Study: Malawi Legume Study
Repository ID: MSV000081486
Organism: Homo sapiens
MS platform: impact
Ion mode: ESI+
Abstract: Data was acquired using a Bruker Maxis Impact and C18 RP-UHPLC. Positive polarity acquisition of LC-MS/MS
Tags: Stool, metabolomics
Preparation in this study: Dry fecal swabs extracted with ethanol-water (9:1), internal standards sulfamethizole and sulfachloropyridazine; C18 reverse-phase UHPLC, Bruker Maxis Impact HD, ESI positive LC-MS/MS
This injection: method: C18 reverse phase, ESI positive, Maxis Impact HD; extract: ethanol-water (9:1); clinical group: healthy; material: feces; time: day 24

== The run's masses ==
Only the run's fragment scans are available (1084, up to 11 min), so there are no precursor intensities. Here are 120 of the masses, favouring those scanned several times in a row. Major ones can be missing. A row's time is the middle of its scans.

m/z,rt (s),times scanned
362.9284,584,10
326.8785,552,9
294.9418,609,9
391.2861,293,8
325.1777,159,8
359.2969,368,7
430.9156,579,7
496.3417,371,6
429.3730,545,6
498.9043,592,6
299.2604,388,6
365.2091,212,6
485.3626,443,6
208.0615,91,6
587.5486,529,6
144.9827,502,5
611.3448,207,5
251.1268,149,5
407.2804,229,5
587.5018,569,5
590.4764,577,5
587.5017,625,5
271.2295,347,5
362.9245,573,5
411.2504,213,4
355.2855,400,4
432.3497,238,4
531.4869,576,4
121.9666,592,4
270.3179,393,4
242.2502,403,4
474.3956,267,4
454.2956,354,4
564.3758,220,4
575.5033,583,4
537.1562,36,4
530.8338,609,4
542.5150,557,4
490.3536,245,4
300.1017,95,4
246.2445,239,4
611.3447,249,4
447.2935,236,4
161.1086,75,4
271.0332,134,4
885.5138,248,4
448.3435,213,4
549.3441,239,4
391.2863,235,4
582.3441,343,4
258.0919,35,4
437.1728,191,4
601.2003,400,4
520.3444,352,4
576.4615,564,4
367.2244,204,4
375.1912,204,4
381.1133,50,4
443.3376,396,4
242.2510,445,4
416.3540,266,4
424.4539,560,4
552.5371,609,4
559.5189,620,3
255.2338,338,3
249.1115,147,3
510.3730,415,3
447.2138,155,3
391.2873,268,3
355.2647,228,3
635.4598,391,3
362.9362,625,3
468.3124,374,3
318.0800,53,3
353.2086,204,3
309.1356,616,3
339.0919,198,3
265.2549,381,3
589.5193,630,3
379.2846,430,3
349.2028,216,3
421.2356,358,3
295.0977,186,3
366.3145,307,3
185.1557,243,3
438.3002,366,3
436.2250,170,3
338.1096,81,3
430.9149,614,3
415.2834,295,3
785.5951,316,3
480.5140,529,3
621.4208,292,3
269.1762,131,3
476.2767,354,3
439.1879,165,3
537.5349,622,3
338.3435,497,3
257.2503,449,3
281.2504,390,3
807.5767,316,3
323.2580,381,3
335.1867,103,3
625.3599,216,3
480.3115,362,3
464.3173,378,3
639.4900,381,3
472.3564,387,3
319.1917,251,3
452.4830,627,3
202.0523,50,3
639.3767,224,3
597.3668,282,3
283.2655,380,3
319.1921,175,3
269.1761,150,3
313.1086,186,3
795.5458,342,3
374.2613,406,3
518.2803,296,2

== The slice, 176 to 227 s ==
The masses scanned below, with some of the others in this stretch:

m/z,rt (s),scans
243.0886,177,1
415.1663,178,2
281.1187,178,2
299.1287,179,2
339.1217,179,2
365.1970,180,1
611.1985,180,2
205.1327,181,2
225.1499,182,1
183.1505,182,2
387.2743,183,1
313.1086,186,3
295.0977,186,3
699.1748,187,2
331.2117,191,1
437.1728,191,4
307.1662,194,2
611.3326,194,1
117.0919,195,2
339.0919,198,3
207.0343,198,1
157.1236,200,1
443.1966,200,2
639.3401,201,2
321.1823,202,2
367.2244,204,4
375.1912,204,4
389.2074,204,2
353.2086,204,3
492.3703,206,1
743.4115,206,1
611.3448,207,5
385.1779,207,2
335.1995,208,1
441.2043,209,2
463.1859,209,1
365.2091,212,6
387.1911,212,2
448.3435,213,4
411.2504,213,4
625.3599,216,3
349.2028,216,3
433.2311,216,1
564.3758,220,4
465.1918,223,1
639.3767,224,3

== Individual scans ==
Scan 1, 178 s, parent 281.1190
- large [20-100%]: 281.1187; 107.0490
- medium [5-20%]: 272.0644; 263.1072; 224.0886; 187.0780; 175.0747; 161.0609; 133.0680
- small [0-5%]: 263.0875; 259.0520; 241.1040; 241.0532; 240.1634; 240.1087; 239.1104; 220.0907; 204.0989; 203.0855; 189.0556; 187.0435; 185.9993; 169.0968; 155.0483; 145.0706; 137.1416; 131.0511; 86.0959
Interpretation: Precursor loses H2O to 263.1072.

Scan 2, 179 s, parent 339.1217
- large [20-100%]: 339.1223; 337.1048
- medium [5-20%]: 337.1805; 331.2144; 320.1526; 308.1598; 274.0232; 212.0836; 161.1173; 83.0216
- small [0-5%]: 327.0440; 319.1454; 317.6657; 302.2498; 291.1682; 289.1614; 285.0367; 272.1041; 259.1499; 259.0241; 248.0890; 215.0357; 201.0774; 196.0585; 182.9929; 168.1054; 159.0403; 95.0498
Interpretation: Composition C18H20NaO5+; not identified further. This ion alone may not settle the call.

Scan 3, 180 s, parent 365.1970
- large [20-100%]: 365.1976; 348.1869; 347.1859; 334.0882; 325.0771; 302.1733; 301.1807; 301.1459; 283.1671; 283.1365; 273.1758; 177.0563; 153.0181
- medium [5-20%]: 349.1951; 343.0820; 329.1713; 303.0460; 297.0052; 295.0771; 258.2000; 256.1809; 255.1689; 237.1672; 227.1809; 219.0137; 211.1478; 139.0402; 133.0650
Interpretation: C20H29O6+; most likely C20H28O6 as [M+H]+. No structure assigned.

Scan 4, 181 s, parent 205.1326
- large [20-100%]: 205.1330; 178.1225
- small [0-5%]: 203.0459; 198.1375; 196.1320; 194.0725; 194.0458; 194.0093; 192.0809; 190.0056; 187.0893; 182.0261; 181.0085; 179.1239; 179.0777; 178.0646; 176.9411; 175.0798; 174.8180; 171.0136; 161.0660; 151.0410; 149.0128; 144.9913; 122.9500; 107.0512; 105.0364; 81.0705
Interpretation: Composition C10H18N2NaO+; not identified further. A better scan would help confirm this.

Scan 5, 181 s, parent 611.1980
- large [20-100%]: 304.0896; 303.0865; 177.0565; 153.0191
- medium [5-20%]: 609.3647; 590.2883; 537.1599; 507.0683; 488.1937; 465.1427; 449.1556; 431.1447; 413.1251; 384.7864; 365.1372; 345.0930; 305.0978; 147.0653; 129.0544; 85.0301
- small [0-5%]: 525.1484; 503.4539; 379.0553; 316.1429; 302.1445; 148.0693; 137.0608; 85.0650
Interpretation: Hesperidin, COc1ccc(C2CC(=O)c3c(O)cc(OC4OC(COC5OC(C)C(O)C(O)C5O)C(O)C(O)C4O)cc3O2)cc1O or a close isomer (C28H34O15, [M+H]+).
Structure candidates for C28H34O15 [M+H]+, most likely first:
  Hesperidin, COc1ccc(C2CC(=O)c3c(O)cc(OC4OC(COC5OC(C)C(O)C(O)C5O)C(O)C(O)C4O)cc3O2)cc1O (0.46)
  Neohesperidin, COc1ccc(C2CC(=O)c3c(O)cc(OC4OC(CO)C(O)C(O)C4OC4OC(C)C(O)C(O)C4O)cc3O2)cc1O (0.17)
  COc1cc(C2CC(=O)c3c(O)cc(OC4OC(CO)C(O)C(O)C4OC4OC(C)C(O)C(O)C4O)cc3O2)ccc1O (0.04)
  Clematin, COc1cc(C2CC(=O)c3c(O)cc(OC4OC(COC5OC(C)C(O)C(O)C5O)C(O)C(O)C4O)cc3O2)ccc1O (0.04)
  COc1ccc(C=CC(=O)c2c(O)cc(OC3OC(CO)C(O)C(O)C3OC3OC(C)C(O)C(O)C3O)cc2O)cc1O (0.03)
  something else (0.26)
Peak assignments:
  537.1599 C25H29O13+ loss of C3H6O2
  465.1427 C22H25O11+
  413.1251 C22H21O8+
  365.1372 C22H21O5+
  305.0978 C23H13O+
  303.0865 C16H15O6+
  153.0191 C7H5O4+
  147.0653 C6H11O4+
  137.0608 C8H9O2+
  129.0544 C6H9O3+
  85.0650 C5H9O+

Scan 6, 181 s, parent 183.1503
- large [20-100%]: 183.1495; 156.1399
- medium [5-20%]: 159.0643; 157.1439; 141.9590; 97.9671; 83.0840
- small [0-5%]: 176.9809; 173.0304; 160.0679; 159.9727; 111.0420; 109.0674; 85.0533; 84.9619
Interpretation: Composition C10H19N2O+; not identified further. A better scan would help confirm this. Some main peaks are unassigned, so the spectrum may be mixed.

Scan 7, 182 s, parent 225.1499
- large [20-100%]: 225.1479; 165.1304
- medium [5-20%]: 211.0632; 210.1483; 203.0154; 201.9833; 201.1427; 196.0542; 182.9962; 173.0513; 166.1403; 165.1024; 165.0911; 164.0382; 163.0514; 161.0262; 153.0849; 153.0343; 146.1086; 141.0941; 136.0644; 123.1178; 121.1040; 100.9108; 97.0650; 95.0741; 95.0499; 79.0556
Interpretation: Small ions: 123.1178 C9H15+, 95.0499 C6H7O+.

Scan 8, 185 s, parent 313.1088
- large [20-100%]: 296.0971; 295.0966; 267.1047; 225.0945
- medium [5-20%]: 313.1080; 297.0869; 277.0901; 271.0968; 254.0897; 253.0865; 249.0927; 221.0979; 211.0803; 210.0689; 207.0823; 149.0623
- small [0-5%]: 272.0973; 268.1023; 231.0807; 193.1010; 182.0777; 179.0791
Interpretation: C18H17O5+; most likely C18H16O5 as [M+H]+. No structure assigned. A better scan would help confirm this.
Peak assignments:
  313.1080 precursor
  295.0966 C18H15O4+ loss of H2O
  271.0968 C16H15O4+ loss of C2H2O
  253.0865 C16H13O3+ loss of C2H4O2
  249.0927 C17H13O2+ loss of CH2O2 + H2O
  221.0979 C16H13O+ loss of C2H4O4

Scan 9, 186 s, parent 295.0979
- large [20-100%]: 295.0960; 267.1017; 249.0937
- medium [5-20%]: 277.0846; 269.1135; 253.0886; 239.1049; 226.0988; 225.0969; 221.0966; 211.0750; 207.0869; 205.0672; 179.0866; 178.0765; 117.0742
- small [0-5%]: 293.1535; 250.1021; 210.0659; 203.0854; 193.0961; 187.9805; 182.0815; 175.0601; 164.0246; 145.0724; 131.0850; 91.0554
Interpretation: Comes out with scan 8, and together they fit one molecule, C18H16O5, as [M+H]+ there and [M+H-H2O]+ here. That would make the ion C18H15O4+.
Structure candidates for C18H14O4 [M+H]+, most likely first:
  HMTQ, C=C1c2ccc3c(c2CCC1O)C(=O)C(=O)c1c(C)coc1-3 (0.05)
  9-acetyl-10-hydroxy-2,3-dimethylanthracene-1,4-dione, CC(=O)c1c2c(c(O)c3ccccc13)C(=O)C(C)=C(C)C2=O (0.04)
  CC1=CCCc2c1ccc1c2C(=O)C(=O)c2c(CO)coc2-1 (0.03)
  something else (0.88)
Peak assignments:
  295.0960 precursor
  277.0846 C18H13O3+ loss of H2O
  267.1017 C17H15O3+ loss of CO
  239.1049 C16H15O2+ loss of C2O2
  221.0966 C16H13O+ loss of C2H2O3
  211.0750 C14H11O2+ loss of C4H4O2
  203.0854 C16H11+ loss of C2H4O4
  179.0866 C14H11+
  131.0850 C10H11+
  91.0554 C7H7+

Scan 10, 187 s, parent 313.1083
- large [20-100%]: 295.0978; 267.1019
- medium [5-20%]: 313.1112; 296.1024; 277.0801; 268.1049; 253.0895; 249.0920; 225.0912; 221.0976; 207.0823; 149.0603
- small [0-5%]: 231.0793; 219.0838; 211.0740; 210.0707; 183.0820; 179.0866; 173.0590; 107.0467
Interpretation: C18H17O5+; most likely C18H16O5 as [M+H]+. No structure assigned.
Peak assignments:
  295.0978 C18H15O4+ loss of H2O
  267.1019 C17H15O3+ loss of CH2O2
  249.0920 C17H13O2+ loss of CH2O2 + H2O
  225.0912 C15H13O2+ loss of C3H4O3
  221.0976 C16H13O+ loss of C2H4O4
  179.0866 C14H11+
  149.0603 C9H9O2+

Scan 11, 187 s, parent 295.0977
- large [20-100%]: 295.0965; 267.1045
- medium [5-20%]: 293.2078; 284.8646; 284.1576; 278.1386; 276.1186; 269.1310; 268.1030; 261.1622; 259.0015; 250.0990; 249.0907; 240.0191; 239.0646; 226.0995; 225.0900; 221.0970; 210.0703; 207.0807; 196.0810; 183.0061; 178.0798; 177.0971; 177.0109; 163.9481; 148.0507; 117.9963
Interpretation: Appears at about the same time as scan 8, and together they fit one molecule, C18H16O5, as [M+H]+ there and [M+H-H2O]+ here. The ion is then C18H15O4+.

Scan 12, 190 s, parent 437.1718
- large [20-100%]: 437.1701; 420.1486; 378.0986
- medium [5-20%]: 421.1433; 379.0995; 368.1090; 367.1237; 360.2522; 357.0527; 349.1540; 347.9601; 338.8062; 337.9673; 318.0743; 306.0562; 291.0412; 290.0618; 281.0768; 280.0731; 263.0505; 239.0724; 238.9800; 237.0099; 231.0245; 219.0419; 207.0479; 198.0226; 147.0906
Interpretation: Tentative composition C24H25N2O6+. A better scan would help confirm this.

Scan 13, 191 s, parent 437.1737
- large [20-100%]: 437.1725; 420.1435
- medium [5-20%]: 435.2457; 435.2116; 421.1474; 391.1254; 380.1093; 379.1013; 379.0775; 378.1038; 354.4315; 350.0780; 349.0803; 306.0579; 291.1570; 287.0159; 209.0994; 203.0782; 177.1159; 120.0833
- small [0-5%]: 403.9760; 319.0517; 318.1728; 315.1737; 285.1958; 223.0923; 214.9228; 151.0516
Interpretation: Tentative composition C24H25N2O6+. A better scan would help confirm this.

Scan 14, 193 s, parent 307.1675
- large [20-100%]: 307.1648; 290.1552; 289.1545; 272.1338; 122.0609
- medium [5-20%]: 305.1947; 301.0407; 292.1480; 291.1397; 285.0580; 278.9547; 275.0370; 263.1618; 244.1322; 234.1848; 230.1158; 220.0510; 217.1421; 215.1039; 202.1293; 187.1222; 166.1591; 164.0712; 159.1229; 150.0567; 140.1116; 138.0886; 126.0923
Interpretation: C16H23N2O4+; most likely C16H22N2O4 as [M+H]+. No structure assigned. A better scan would help confirm this.
Peak assignments:
  307.1648 precursor
  289.1545 C16H21N2O3+ loss of H2O
  244.1322 C15H18NO2+ loss of CH5NO2
  215.1039 C9H15N2O4+ loss of C7H8
  187.1222 C12H15N2+
  166.1591 C11H20N+
  164.0712 C9H10NO2+
  126.0923 C7H12NO+
  122.0609 C7H8NO+

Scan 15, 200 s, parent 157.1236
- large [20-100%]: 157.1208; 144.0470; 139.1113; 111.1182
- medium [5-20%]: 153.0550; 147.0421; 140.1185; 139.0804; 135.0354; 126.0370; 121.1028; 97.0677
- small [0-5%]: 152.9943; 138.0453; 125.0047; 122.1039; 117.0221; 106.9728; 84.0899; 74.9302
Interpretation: Tentative composition C9H17O2+.

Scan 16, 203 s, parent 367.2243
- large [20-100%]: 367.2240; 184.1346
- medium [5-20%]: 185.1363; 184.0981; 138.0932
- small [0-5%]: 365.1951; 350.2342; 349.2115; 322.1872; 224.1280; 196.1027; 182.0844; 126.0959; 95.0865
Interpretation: Tentative composition C19H31N2O5+. A better scan would help confirm this.
Peak assignments:
  367.2240 precursor
  349.2115 C19H29N2O4+ loss of H2O
  224.1280 C12H18NO3+
  184.1346 C10H18NO2+
  184.0981 C9H14NO3+

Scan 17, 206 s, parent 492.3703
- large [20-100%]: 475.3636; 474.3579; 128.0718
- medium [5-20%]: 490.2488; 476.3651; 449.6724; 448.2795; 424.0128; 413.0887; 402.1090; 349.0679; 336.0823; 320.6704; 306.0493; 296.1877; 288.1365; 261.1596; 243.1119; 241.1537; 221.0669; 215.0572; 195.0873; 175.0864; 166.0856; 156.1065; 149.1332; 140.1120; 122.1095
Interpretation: Tentative composition C29H50NO5+.
Peak assignments:
  474.3579 C29H48NO4+ loss of H2O
  296.1877 C16H26NO4+
  166.0856 C9H12NO2+
  149.1332 C11H17+
  128.0718 C6H10NO2+

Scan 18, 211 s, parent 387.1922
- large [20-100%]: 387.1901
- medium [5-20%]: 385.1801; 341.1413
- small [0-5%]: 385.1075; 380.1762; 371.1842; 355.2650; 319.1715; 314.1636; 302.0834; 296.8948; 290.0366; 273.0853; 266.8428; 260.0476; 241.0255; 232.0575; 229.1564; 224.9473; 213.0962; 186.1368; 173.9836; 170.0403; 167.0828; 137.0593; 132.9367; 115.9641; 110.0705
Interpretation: Tentative composition C19H28N2NaO5+. This ion alone may not settle the call.

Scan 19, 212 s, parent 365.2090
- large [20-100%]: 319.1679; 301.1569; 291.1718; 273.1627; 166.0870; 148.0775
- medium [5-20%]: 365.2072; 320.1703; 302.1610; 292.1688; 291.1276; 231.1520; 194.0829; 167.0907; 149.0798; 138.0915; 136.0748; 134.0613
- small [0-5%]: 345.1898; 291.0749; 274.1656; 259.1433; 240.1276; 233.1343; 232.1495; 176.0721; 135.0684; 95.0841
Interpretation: Tentative composition C19H29N2O5+.
Peak assignments:
  365.2072 precursor
  319.1679 C17H23N2O4+ loss of C2H6O
  301.1569 C17H21N2O3+
  291.1718 C16H23N2O3+ loss of C3H6O2
  259.1433 C15H19N2O2+
  233.1343 C18H17+
  176.0721 C10H10NO2+
  166.0870 C9H12NO2+
  138.0915 C8H12NO+
  136.0748 C8H10NO+
  134.0613 C8H8NO+

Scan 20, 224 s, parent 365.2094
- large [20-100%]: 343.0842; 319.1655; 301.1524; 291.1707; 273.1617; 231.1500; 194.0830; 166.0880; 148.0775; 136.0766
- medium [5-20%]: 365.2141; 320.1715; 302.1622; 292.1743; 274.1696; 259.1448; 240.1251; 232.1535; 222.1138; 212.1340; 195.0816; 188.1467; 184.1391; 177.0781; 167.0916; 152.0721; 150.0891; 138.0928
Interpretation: Tentative composition C19H29N2O5+.
Peak assignments:
  319.1655 C17H23N2O4+ loss of C2H6O
  291.1707 C16H23N2O3+ loss of C3H6O2
  273.1617 C16H21N2O2+ loss of C3H8O3
  259.1448 C15H19N2O2+
  240.1251 C12H18NO4+
  231.1500 C14H19N2O+
  222.1138 C12H16NO3+
  195.0816 C14H11O+
  136.0766 C8H10NO+

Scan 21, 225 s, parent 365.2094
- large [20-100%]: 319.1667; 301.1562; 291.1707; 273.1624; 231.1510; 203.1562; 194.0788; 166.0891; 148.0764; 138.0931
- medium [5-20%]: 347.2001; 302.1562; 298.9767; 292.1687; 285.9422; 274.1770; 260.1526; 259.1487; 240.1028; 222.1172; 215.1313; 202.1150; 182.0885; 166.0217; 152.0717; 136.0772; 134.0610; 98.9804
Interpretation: Tentative composition C19H29N2O5+. A better scan would help confirm this.
Peak assignments:
  319.1667 C17H23N2O4+ loss of C2H6O
  301.1562 C17H21N2O3+
  291.1707 C16H23N2O3+ loss of C3H6O2
  231.1510 C14H19N2O+
  152.0717 C8H10NO2+
  148.0764 C9H10NO+
  134.0610 C8H8NO+

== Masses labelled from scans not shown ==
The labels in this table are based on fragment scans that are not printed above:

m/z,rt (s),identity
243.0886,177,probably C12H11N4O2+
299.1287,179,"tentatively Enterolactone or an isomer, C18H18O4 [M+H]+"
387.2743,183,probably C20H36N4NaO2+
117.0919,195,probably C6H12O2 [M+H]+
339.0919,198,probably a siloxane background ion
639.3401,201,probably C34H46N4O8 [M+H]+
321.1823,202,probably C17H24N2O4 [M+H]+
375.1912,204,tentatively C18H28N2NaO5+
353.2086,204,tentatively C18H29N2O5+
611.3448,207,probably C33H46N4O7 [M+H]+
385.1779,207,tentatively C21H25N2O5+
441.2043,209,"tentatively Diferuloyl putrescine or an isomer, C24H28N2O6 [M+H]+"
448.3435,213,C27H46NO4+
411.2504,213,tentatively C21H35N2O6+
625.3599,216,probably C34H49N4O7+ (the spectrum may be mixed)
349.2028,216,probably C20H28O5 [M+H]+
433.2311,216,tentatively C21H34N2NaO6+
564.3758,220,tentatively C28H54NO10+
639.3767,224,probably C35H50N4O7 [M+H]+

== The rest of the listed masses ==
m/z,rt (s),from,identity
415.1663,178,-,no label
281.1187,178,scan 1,no label
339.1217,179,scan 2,probably C18H20NaO5+
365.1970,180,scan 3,probably C20H28O6 [M+H]+
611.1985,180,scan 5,"Hesperidin or an isomer, C28H34O15 [M+H]+"
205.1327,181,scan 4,probably C10H18N2NaO+
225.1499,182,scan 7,no label
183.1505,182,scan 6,probably C10H19N2O+ (the spectrum may be mixed)
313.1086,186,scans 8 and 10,probably C18H16O5 [M+H]+
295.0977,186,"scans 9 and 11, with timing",probably [M+H-H2O]+ of the molecule that gives 313.1086 (C18H16O5)
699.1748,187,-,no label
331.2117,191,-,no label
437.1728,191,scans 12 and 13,tentatively C24H25N2O6+
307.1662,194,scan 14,probably C16H22N2O4 [M+H]+
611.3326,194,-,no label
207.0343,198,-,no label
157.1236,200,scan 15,tentatively C9H17O2+
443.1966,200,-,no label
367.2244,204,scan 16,tentatively C19H31N2O5+
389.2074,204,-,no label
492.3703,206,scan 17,tentatively C29H50NO5+
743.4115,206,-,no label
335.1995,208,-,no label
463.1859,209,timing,probably [M+Na]+ of the molecule that gives 441.2043 (tentatively Diferuloyl putrescine or an isomer)
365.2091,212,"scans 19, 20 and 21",tentatively C19H29N2O5+
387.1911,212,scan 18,tentatively C19H28N2NaO5+
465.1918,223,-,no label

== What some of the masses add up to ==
- At 186 s, 2 masses probably come from one molecule, C18H16O5: 313.1086 [M+H]+ and 295.0977 [M+H-H2O]+.
- At 209 s, 2 masses probably come from one molecule, tentatively Diferuloyl putrescine or an isomer (C24H28N2O6): 441.2043 [M+H]+ and 463.1859 [M+Na]+.